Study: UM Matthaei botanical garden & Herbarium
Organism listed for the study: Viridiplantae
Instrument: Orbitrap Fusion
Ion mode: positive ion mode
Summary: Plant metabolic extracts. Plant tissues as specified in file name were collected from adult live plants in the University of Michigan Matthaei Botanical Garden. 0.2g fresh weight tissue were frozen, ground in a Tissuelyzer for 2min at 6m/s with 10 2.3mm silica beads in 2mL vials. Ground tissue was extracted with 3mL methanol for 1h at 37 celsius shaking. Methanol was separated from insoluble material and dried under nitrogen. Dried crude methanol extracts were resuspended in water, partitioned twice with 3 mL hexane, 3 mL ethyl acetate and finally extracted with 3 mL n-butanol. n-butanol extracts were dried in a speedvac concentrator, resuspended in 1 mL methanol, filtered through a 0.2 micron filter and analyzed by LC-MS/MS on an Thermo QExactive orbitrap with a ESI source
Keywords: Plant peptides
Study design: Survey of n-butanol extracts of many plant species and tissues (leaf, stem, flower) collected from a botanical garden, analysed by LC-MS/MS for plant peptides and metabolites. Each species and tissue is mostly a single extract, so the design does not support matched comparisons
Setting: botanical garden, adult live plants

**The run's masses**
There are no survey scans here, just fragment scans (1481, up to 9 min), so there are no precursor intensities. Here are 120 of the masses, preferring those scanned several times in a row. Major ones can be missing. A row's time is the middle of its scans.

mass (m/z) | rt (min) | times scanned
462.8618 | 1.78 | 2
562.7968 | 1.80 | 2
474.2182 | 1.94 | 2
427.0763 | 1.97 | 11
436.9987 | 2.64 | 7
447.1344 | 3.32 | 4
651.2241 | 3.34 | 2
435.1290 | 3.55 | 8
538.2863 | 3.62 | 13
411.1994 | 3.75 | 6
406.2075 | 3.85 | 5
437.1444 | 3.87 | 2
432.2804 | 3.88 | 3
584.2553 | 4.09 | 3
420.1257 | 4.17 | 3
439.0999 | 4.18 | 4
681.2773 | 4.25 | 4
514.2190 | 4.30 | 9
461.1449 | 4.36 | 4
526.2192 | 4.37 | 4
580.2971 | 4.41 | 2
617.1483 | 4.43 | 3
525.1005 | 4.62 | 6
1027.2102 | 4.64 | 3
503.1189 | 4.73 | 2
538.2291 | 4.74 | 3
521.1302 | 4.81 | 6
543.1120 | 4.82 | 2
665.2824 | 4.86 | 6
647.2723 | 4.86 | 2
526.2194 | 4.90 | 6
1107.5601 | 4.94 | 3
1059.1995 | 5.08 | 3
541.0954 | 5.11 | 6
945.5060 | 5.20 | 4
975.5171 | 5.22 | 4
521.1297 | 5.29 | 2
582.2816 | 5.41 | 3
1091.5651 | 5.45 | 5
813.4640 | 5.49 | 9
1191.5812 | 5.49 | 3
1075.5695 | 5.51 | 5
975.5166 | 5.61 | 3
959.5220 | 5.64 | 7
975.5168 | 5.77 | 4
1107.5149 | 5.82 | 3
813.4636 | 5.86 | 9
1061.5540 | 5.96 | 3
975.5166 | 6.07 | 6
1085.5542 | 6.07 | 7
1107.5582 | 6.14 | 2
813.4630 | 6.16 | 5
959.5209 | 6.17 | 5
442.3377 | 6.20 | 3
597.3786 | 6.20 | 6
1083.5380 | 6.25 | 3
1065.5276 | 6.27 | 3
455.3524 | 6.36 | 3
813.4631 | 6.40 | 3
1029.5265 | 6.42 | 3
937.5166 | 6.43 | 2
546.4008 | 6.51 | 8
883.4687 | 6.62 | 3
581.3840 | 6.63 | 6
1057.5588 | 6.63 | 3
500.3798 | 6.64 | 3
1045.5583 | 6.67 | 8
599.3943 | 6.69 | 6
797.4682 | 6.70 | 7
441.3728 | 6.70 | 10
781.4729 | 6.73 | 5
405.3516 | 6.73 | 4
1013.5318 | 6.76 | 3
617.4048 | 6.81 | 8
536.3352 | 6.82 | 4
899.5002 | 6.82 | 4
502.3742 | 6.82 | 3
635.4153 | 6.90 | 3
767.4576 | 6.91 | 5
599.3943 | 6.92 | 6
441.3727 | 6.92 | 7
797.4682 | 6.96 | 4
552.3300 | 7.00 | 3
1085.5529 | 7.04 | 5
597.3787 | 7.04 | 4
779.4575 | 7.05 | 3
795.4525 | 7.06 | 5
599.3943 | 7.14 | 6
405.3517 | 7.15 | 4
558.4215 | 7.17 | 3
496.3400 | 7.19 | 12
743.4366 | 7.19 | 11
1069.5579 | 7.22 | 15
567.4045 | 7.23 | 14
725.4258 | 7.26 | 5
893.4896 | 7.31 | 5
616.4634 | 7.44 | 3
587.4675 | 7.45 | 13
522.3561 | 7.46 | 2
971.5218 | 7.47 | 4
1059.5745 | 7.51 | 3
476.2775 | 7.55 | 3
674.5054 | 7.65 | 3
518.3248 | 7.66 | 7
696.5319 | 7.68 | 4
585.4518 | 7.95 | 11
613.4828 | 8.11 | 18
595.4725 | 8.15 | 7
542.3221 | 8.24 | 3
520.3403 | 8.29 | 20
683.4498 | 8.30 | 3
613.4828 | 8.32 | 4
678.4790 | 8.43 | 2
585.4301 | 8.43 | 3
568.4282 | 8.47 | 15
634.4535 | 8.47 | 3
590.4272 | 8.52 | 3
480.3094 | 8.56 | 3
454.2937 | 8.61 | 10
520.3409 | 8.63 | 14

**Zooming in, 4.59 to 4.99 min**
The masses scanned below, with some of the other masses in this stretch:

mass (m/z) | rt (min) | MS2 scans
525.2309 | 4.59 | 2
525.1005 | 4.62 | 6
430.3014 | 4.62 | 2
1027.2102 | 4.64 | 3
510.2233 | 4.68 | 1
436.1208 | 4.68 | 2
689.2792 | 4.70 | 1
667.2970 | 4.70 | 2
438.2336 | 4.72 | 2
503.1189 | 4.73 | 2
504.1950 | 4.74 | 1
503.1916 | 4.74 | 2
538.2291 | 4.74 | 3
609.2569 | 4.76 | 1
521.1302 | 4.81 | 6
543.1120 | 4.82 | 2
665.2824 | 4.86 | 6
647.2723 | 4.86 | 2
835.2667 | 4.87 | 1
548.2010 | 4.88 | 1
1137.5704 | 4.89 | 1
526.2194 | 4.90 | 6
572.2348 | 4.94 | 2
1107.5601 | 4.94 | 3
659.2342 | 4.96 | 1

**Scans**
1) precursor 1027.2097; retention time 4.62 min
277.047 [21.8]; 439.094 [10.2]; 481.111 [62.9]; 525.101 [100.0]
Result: Tentative composition C48H44NaO24+. Some main peaks are unassigned, so the spectrum may be mixed.

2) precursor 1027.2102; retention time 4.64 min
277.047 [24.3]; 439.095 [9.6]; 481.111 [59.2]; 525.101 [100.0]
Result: Tentative composition C48H44NaO24+. Some main peaks are unassigned, so the spectrum may be mixed.

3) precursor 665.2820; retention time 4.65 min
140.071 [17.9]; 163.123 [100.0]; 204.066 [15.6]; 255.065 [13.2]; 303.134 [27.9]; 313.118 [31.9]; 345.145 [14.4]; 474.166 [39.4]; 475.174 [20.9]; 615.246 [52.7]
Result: Peaks explained: 615.246 C33H35N4O8+, 163.123 C10H15N2+. Tentative composition C34H41N4O10+. Confidence 0.56.

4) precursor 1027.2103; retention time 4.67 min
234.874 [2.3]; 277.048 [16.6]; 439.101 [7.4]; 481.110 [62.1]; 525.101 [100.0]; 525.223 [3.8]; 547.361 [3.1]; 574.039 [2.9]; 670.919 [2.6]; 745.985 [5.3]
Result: Fragment formulas: 439.101 C21H20NaO9+, 277.048 C15H10NaO4+. Tentative composition C48H44NaO24+. Some main peaks are unassigned, so the spectrum may be mixed.

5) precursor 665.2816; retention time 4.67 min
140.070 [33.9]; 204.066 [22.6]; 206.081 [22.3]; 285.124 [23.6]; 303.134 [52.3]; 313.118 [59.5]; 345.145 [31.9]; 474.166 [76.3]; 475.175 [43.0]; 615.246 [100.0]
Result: Fragments: 615.246 C33H35N4O8+, 474.166 C26H24N3O6+. Tentative composition C34H41N4O10+. Confidence 0.56.

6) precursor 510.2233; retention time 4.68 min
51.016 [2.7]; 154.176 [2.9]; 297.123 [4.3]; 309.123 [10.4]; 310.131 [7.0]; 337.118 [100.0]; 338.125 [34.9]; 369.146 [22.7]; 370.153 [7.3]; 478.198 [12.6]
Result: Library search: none. Formula candidates: C27H32N3O7+, score 0.24. Precursor loses CH4O to 478.198.

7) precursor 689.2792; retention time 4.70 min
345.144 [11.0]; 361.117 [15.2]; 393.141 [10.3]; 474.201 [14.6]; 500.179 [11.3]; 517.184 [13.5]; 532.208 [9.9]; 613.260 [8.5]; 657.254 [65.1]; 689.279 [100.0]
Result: Fragment formulas: 657.254 C33H38N4NaO9+, 474.201 C25H29N3NaO5+, 345.144 C16H22N2NaO5+. Tentative composition C34H42N4NaO10+. Confidence 0.66.

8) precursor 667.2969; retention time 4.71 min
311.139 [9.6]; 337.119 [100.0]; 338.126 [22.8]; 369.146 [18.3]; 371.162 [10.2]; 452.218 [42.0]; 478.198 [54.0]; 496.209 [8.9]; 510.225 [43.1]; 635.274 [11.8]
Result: Assigned ions: 478.198 C26H28N3O6+, 337.119 C19H17N2O4+. Likely formula C34H42N4O10 ([M+H]+, ion C34H43N4O10+). Confidence 0.92. Likely class: Tetrapyrroles and derivatives.
Candidates for C34H42N4O10 [M+H]+, with the chance of each: COC(=O)C1C(=O)c2c([nH]c(CC3NC(=O)C(C)=C3CCO)c2C)C1c1[nH]c(CC2NC(=O)C(C(O)CO)=C2C)c(C)c1CCC(=O)O (in silico): 0.16 | none of these: 0.84

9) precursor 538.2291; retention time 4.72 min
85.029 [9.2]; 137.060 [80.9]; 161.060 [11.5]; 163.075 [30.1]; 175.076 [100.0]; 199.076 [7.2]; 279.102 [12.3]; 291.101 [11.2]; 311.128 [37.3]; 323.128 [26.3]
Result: Fragments: 311.128 C19H19O4+, 279.102 C18H15O3+, 175.076 C11H11O2+, 163.075 C10H11O2+, 161.060 C10H9O2+, 137.060 C8H9O2+. [M+NH4]+ of C26H32O11; a weak lead is COc1cc(C2Oc3c(OC)cc(C=CCO)cc3C2COC2OC(CO)C(O)C(O)C2O)ccc1O or something close to it. Confidence 0.52.

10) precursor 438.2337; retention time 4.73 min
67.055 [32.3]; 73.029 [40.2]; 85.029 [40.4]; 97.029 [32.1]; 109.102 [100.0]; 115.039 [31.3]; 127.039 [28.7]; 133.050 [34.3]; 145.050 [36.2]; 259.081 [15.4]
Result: Fragments: 145.050 C6H9O4+, 109.102 C8H13+, 85.029 C4H5O2+, 73.029 C3H5O2+. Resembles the [M+NH4]+ spectrum of 1-Octen-3-yl primeveroside (C=CC(CCCCC)OC1OC(COC2OCC(O)C(O)C2O)C(O)C(O)C1O, m/z 440.2490); the precursor differs by -H2. Formula C19H32O10, [M+NH4]+. Treat the relationship as a lead only.

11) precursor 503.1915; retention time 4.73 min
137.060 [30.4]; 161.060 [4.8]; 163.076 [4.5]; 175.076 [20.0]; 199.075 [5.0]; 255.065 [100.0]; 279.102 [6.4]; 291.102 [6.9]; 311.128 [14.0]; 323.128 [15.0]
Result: Assigned product ions: 323.128 C20H19O4+, 311.128 C19H19O4+, 291.102 C19H15O3+, 255.065 C15H11O4+, 175.076 C11H11O2+, 137.060 C8H9O2+. [M+H-H2O]+ of C26H32O11; a weak lead is Dehydrodiconiferyl alcohol 4-O-beta-D-glucopyranoside, COc1cc(C2Oc3c(OC)cc(C=CCO)cc3C2CO)ccc1OC1OC(CO)C(O)C(O)C1O or something close to it. Confidence 0.61.
Candidates for C26H32O11 [M+H-H2O]+, with the chance of each: Dehydrodiconiferyl alcohol 4-O-beta-D-glucopyranoside, COc1cc(C2Oc3c(OC)cc(C=CCO)cc3C2CO)ccc1OC1OC(CO)C(O)C(O)C1O: 0.34 | none of these: 0.66

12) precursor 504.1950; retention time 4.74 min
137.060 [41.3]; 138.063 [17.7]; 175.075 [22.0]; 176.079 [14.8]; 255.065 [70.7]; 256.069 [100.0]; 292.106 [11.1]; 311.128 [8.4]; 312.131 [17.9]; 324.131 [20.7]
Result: Ion formula C26H31O10+; adduct and structure open. The selected precursor is its M+1 isotope peak.

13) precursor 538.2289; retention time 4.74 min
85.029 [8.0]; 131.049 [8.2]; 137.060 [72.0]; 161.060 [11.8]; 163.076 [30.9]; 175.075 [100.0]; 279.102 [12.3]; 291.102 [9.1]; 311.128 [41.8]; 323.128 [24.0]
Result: Assigned product ions: 311.128 C19H19O4+, 279.102 C18H15O3+, 175.075 C11H11O2+, 163.076 C10H11O2+, 161.060 C10H9O2+, 137.060 C8H9O2+. [M+NH4]+ of C26H32O11; a weak lead is COc1cc(C2Oc3c(OC)cc(C=CCO)cc3C2COC2OC(CO)C(O)C(O)C2O)ccc1O or something close to it. Confidence 0.52.

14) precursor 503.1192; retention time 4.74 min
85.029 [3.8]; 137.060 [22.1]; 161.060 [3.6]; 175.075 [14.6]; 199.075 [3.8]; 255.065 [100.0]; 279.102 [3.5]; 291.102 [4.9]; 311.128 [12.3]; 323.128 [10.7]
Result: Fragment formulas: 311.128 C19H19O4+, 255.065 C15H11O4+, 175.075 C11H11O2+, 137.060 C8H9O2+. Ion formula C24H23O12+; adduct and structure open. Confidence 1.00.

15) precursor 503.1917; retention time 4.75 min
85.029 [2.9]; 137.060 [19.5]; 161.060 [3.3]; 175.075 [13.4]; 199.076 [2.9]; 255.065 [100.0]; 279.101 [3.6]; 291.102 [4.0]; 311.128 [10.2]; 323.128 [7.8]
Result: Fragment formulas: 323.128 C20H19O4+, 311.128 C19H19O4+, 291.102 C19H15O3+, 255.065 C15H11O4+, 175.075 C11H11O2+, 137.060 C8H9O2+. Ion formula C26H31O10+; adduct and structure open. Confidence 1.00.

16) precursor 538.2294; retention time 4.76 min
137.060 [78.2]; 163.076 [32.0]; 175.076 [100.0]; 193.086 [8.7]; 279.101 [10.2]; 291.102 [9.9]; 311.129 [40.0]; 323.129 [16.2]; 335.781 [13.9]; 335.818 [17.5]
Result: Assigned ions: 175.076 C11H11O2+, 137.060 C8H9O2+. [M+NH4]+ of C26H32O11; a weak lead is COc1cc(C2Oc3c(OC)cc(C=CCO)cc3C2COC2OC(CO)C(O)C(O)C2O)ccc1O or something close to it. Confidence 0.51.

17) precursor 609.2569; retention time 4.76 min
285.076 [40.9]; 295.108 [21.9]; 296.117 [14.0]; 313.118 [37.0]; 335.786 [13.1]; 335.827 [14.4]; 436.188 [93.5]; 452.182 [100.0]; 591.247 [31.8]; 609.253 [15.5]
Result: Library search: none. Formula candidates: C34H38N2NaO7+, score 0.67; C31H37N4O9+, score 0.14. The first would be C34H38N2O7 as [M+Na]+. Under C34H38N2NaO7+: assigned product ions: 591.247 C34H36N2NaO6+, 295.108 C17H15N2O3+, 285.076 C16H13O5+. Precursor loses H2O to 591.247.

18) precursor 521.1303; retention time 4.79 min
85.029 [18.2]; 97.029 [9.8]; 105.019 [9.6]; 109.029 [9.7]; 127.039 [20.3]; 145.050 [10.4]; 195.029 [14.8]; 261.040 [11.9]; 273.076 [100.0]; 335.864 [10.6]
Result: Assigned ions: 273.076 C15H13O5+, 195.029 C9H7O5+, 127.039 C6H7O3+, 85.029 C4H5O2+. Likely formula C24H24O13 ([M+H]+, ion C24H25O13+). Confidence 0.97.

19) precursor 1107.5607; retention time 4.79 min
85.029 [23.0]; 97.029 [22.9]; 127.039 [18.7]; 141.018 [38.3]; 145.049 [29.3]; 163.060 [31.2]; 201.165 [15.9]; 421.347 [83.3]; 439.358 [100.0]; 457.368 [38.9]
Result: Fragment formulas: 457.368 C30H49O3+, 439.358 C30H47O2+, 421.347 C30H45O+, 145.049 C6H9O4+, 141.018 C6H5O4+, 85.029 C4H5O2+. Likely formula C53H86O24 ([M+H]+, ion C53H87O24+). Confidence 0.98.
Candidates for C53H86O24 [M+H]+, with the chance of each: Soyasaponin A2, CC1(C)CC2C3=CCC4C5(C)CCC(OC6OC(C(=O)O)C(O)C(O)C6OC6OC(CO)C(O)C(O)C6O)C(C)(CO)C5CCC4(C)C3(C)CCC2(C)C(OC2OCC(O)C(OC3OC(CO)C(O)C(O)C3O)C2O)C1O: 0.24 | CC1(C)CC2C3=CCC4C5(C)CCC(OC6OC(C(=O)O)C(O)C(O)C6OC6OC(CO)C(O)C(O)C6OC6OC(CO)C(O)C(O)C6O)C(C)(CO)C5CCC4(C)C3(C)CCC2(C)C(OC2OCC(O)C(O)C2O)C1O: 0.10 | CC1(C)CC2C3=CCC4C5(C)CCC(OC6OC(C(=O)O)C(O)C(O)C6OC6OC(CO)C(O)C(O)C6O)C(C)(CO)C5CCC4(C)C3(C)CCC2(C)C(OC2OCC(O)C(O)C2OC2OC(CO)C(O)C(O)C2O)C1O: 0.09 | none of these: 0.57

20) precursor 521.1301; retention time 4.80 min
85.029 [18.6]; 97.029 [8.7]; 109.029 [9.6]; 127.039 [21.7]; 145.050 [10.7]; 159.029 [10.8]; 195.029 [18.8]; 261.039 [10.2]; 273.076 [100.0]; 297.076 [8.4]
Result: Fragments: 273.076 C15H13O5+, 195.029 C9H7O5+, 159.029 C6H7O5+, 145.050 C6H9O4+, 127.039 C6H7O3+, 85.029 C4H5O2+. Likely formula C24H24O13 ([M+H]+, ion C24H25O13+). Confidence 0.99. Likely class: Flavonoids.

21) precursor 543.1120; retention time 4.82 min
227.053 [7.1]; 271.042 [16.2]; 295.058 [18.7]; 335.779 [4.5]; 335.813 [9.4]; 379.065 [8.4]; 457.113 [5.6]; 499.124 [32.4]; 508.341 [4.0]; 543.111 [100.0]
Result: Elutes with scan 18, and the two masses fit one molecule, C24H24O13, as [M+H]+ there and [M+Na]+ here. The ion is then C24H24NaO13+.

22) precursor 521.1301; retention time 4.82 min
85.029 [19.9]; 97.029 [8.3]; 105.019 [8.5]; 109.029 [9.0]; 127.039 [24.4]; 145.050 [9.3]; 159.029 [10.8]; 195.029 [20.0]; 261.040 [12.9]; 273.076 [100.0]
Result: Assigned product ions: 273.076 C15H13O5+, 195.029 C9H7O5+, 127.039 C6H7O3+. Likely formula C24H24O13 ([M+H]+, ion C24H25O13+). Confidence 0.99.

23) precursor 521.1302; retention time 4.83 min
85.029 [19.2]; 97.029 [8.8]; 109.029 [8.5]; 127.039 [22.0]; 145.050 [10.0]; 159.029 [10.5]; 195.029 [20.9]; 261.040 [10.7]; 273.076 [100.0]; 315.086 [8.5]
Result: Peaks explained: 273.076 C15H13O5+, 261.040 C13H9O6+, 195.029 C9H7O5+, 159.029 C6H7O5+, 127.039 C6H7O3+, 85.029 C4H5O2+. Likely formula C24H24O13 ([M+H]+, ion C24H25O13+). Confidence 0.98. Likely class: Flavonoids.

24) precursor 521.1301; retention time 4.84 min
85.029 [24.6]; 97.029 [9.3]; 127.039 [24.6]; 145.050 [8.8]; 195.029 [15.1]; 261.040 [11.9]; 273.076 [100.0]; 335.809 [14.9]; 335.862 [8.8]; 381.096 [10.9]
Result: Assigned product ions: 273.076 C15H13O5+, 195.029 C9H7O5+, 127.039 C6H7O3+, 85.029 C4H5O2+. [M+H]+ of C24H24O13; a weak lead is O=C(O)CC(=O)OCC1OC(Oc2cc(O)c3c(c2)OC(c2ccc(O)cc2)CC3=O)C(O)C(O)C1O or something close to it. Confidence 0.50.
Candidates for C24H24O13 [M+H]+, with the chance of each: O=C(O)CC(=O)OCC1OC(Oc2cc(O)c3c(c2)OC(c2ccc(O)cc2)CC3=O)C(O)C(O)C1O: 0.41 | O=C(O)CC(=O)OCC1OC(Oc2cc(O)cc3c2C(=O)CC(c2ccc(O)cc2)O3)C(O)C(O)C1O (in silico): 0.07 | O=C(O)CC(=O)OCC1OC(OC2=Cc3c(O)cc(O)cc3OC2c2ccc(O)cc2)C(O)C(O)C1O: 0.03 | none of these: 0.49

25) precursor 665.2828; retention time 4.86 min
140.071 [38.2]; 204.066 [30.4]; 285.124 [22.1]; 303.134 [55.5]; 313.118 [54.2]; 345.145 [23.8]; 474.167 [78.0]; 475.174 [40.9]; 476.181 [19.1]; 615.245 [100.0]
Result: Fragments: 615.245 C33H35N4O8+, 474.167 C26H24N3O6+, 313.118 C17H17N2O4+, 303.134 C16H19N2O4+, 204.066 C11H10NO3+, 140.071 C7H10NO2+. Tentative composition C34H41N4O10+. Confidence 0.56.

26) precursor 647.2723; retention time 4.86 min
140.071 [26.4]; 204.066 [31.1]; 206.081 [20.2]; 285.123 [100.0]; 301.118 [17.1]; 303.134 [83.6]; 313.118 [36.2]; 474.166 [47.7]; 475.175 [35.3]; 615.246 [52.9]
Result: Tentative composition C34H39N4O9+. Another ion of the same compound would help confirm this. Confidence 0.88.

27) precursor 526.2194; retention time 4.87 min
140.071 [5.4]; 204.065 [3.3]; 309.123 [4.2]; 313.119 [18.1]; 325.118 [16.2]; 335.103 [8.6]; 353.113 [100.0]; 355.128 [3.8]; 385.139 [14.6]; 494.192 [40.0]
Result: Tentative composition C27H32N3O8+. Confidence 0.51.

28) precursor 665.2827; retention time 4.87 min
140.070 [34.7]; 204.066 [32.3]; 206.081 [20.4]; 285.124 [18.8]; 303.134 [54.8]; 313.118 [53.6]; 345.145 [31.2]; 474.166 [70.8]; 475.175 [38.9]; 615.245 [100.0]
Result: Peaks explained: 615.245 C33H35N4O8+, 474.166 C26H24N3O6+, 303.134 C16H19N2O4+. Tentative composition C34H41N4O10+. Confidence 0.56.

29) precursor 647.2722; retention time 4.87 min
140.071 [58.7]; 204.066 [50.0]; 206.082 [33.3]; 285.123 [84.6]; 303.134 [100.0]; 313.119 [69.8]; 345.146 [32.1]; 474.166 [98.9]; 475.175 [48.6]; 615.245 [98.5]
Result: Tentative composition C34H39N4O9+. Another ion of the same compound would help confirm this. Confidence 0.90.

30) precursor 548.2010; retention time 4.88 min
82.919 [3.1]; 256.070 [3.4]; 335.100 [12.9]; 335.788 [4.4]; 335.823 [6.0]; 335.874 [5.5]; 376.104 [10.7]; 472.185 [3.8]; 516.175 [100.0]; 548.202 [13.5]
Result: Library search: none. Formula candidates: C27H31N3NaO8+, score 0.31. Precursor loses CH4O to 516.175.

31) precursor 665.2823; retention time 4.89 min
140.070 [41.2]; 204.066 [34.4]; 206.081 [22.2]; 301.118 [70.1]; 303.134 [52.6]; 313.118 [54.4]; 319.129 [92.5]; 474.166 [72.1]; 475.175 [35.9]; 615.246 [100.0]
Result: Assigned ions: 615.246 C33H35N4O8+, 319.129 C16H19N2O5+. Likely formula C34H40N4O10 ([M+H]+, ion C34H41N4O10+). Confidence 0.89.

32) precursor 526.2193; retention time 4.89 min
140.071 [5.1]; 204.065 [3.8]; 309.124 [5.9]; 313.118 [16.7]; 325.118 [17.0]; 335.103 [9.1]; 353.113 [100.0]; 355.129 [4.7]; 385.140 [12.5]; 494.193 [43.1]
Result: Assigned product ions: 494.193 C26H28N3O7+, 353.113 C19H17N2O5+, 325.118 C18H17N2O4+, 313.118 C17H17N2O4+. Tentative composition C27H32N3O8+. Confidence 0.51.

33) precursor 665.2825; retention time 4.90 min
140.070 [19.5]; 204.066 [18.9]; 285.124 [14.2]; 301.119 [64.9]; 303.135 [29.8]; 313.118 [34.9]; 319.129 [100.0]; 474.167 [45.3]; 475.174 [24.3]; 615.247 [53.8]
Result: Fragment formulas: 615.247 C33H35N4O8+, 474.167 C26H24N3O6+, 319.129 C16H19N2O5+, 301.119 C16H17N2O4+. Likely formula C34H40N4O10 ([M+H]+, ion C34H41N4O10+). Confidence 0.84.

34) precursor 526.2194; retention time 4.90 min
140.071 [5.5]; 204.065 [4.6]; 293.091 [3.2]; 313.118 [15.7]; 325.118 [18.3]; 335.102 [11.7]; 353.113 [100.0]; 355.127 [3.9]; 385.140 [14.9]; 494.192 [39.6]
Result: Fragments: 494.192 C26H28N3O7+, 385.140 C20H21N2O6+, 353.113 C19H17N2O5+, 325.118 C18H17N2O4+, 313.118 C17H17N2O4+, 140.071 C7H10NO2+. Tentative composition C27H32N3O8+. Confidence 0.51.

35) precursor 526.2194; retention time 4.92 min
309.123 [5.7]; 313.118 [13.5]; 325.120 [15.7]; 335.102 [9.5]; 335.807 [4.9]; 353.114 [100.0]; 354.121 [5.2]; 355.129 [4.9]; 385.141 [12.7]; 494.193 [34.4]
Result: Assigned ions: 494.193 C26H28N3O7+, 353.114 C19H17N2O5+, 325.120 C18H17N2O4+. Tentative composition C27H32N3O8+. Confidence 0.51.

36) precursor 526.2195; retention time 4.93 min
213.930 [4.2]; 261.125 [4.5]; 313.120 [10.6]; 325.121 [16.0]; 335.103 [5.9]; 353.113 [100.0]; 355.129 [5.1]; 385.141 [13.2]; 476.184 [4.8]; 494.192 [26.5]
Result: Assigned product ions: 494.192 C26H28N3O7+, 385.141 C20H21N2O6+, 355.129 C19H19N2O5+, 353.113 C19H17N2O5+, 335.103 C19H15N2O4+, 313.120 C17H17N2O4+. Tentative composition C27H32N3O8+. Confidence 0.51.

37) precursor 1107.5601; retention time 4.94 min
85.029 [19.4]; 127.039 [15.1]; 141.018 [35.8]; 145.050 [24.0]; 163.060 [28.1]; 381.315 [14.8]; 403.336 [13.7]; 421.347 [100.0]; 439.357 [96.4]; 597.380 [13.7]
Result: Assigned product ions: 439.357 C30H47O2+, 421.347 C30H45O+, 163.060 C6H11O5+, 141.018 C6H5O4+. Likely formula C53H86O24 ([M+H]+, ion C53H87O24+). Confidence 0.99.
Candidates for C53H86O24 [M+H]+, with the chance of each: Soyasaponin A2, CC1(C)CC2C3=CCC4C5(C)CCC(OC6OC(C(=O)O)C(O)C(O)C6OC6OC(CO)C(O)C(O)C6O)C(C)(CO)C5CCC4(C)C3(C)CCC2(C)C(OC2OCC(O)C(OC3OC(CO)C(O)C(O)C3O)C2O)C1O: 0.24 | CC1(C)CC2C3=CCC4C5(C)CCC(OC6OC(C(=O)O)C(O)C(O)C6OC6OC(CO)C(O)C(O)C6OC6OC(CO)C(O)C(O)C6O)C(C)(CO)C5CCC4(C)C3(C)CCC2(C)C(OC2OCC(O)C(O)C2O)C1O: 0.10 | CC1(C)CC2C3=CCC4C5(C)CCC(OC6OC(C(=O)O)C(O)C(O)C6OC6OC(CO)C(O)C(O)C6O)C(C)(CO)C5CCC4(C)C3(C)CCC2(C)C(OC2OCC(O)C(O)C2OC2OC(CO)C(O)C(O)C2O)C1O: 0.09 | none of these: 0.57

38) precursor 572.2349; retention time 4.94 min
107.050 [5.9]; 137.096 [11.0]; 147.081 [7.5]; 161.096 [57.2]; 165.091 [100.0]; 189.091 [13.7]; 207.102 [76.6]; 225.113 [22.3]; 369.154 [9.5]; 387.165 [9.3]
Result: Peaks explained: 207.102 C12H15O3+, 165.091 C10H13O2+, 161.096 C11H13O+. Likely formula C26H34O13 ([M+NH4]+, ion C26H38NO13+). Confidence 0.96.
Candidates for C26H34O13 [M+NH4]+, with the chance of each: COc1cc(C(=O)O)ccc1OC1OC(COC(=O)C(C)=CC=CCC(C)C(O)CC(=O)O)C(O)C(O)C1O (in silico): 0.10 | none of these: 0.90

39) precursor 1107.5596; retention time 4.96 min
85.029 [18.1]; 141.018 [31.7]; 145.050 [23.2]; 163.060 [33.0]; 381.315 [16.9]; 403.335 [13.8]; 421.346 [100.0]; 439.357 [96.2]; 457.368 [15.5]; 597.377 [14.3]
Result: Peaks explained: 439.357 C30H47O2+, 421.346 C30H45O+, 163.060 C6H11O5+, 141.018 C6H5O4+. Likely formula C53H86O24 ([M+H]+, ion C53H87O24+). Confidence 0.99.
Candidates for C53H86O24 [M+H]+, with the chance of each: Soyasaponin A2, CC1(C)CC2C3=CCC4C5(C)CCC(OC6OC(C(=O)O)C(O)C(O)C6OC6OC(CO)C(O)C(O)C6O)C(C)(CO)C5CCC4(C)C3(C)CCC2(C)C(OC2OCC(O)C(OC3OC(CO)C(O)C(O)C3O)C2O)C1O: 0.24 | CC1(C)CC2C3=CCC4C5(C)CCC(OC6OC(C(=O)O)C(O)C(O)C6OC6OC(CO)C(O)C(O)C6OC6OC(CO)C(O)C(O)C6O)C(C)(CO)C5CCC4(C)C3(C)CCC2(C)C(OC2OCC(O)C(O)C2O)C1O: 0.10 | CC1(C)CC2C3=CCC4C5(C)CCC(OC6OC(C(=O)O)C(O)C(O)C6OC6OC(CO)C(O)C(O)C6O)C(C)(CO)C5CCC4(C)C3(C)CCC2(C)C(OC2OCC(O)C(O)C2OC2OC(CO)C(O)C(O)C2O)C1O: 0.09 | none of these: 0.57

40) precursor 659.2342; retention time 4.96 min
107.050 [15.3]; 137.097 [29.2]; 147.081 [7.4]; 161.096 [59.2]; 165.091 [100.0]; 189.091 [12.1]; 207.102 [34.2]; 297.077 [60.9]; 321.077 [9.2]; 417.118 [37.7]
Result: Tentative composition C33H39O14+. Confidence 0.51.

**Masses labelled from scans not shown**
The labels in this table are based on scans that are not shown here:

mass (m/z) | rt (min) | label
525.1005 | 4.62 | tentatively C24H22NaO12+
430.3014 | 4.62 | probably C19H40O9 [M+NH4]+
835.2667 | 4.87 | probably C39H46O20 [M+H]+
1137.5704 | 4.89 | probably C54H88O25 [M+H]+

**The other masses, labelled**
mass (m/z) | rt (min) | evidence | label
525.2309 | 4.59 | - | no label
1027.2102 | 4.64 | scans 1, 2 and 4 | tentatively C48H44NaO24+ (the spectrum may be mixed)
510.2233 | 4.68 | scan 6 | no label
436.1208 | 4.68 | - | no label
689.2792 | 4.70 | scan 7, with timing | probably [M+Na]+ of the molecule that gives 667.2970 (C34H42N4O10)
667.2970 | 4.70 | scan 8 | probably C34H42N4O10 [M+H]+
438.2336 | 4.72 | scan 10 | probably C19H32O10 [M+NH4]+
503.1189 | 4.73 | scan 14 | C24H23O12+
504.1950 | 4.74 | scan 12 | perhaps an isotope peak of C26H31O10+
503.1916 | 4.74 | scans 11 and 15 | tentatively Dehydrodiconiferyl alcohol 4-O-beta-D-glucopyranoside or an isomer, C26H32O11 [M+H-H2O]+
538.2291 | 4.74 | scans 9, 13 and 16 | tentatively COc1cc(C2Oc3c(OC)cc(C=CCO)cc3C2COC2OC(CO)C(O)C(O)C2O)ccc1O or an isomer, C26H32O11 [M+NH4]+
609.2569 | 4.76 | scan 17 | no label
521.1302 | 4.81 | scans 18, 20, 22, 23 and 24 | tentatively O=C(O)CC(=O)OCC1OC(Oc2cc(O)c3c(c2)OC(c2ccc(O)cc2)CC3=O)C(O)C(O)C1O or an isomer, C24H24O13 [M+H]+
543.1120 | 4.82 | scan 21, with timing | probably [M+Na]+ of the molecule that gives 521.1302 (C24H24O13)
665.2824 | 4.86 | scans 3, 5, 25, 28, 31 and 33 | probably C34H40N4O10 [M+H]+
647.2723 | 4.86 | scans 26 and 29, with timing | probably [M+H-H2O]+ of the molecule that gives 665.2824 (C34H40N4O10)
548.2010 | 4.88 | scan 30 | no label
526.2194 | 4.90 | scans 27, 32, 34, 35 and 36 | tentatively C27H32N3O8+
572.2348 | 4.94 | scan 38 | probably C26H34O13 [M+NH4]+
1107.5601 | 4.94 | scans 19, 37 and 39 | probably C53H86O24 [M+H]+
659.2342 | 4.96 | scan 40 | tentatively C33H39O14+

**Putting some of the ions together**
- At 4.70 min, 2 masses probably come from one molecule, C34H42N4O10: 667.2970 [M+H]+ and 689.2792 [M+Na]+.
- At 4.81 min, 2 masses probably come from one molecule, tentatively O=C(O)CC(=O)OCC1OC(Oc2cc(O)c3c(c2)OC(c2ccc(O)cc2)CC3=O)C(O)C(O)C1O or an isomer (C24H24O13): 521.1302 [M+H]+ and 543.1120 [M+Na]+.
- At 4.86 min, 2 masses probably come from one molecule, C34H40N4O10: 665.2824 [M+H]+ and 647.2723 [M+H-H2O]+.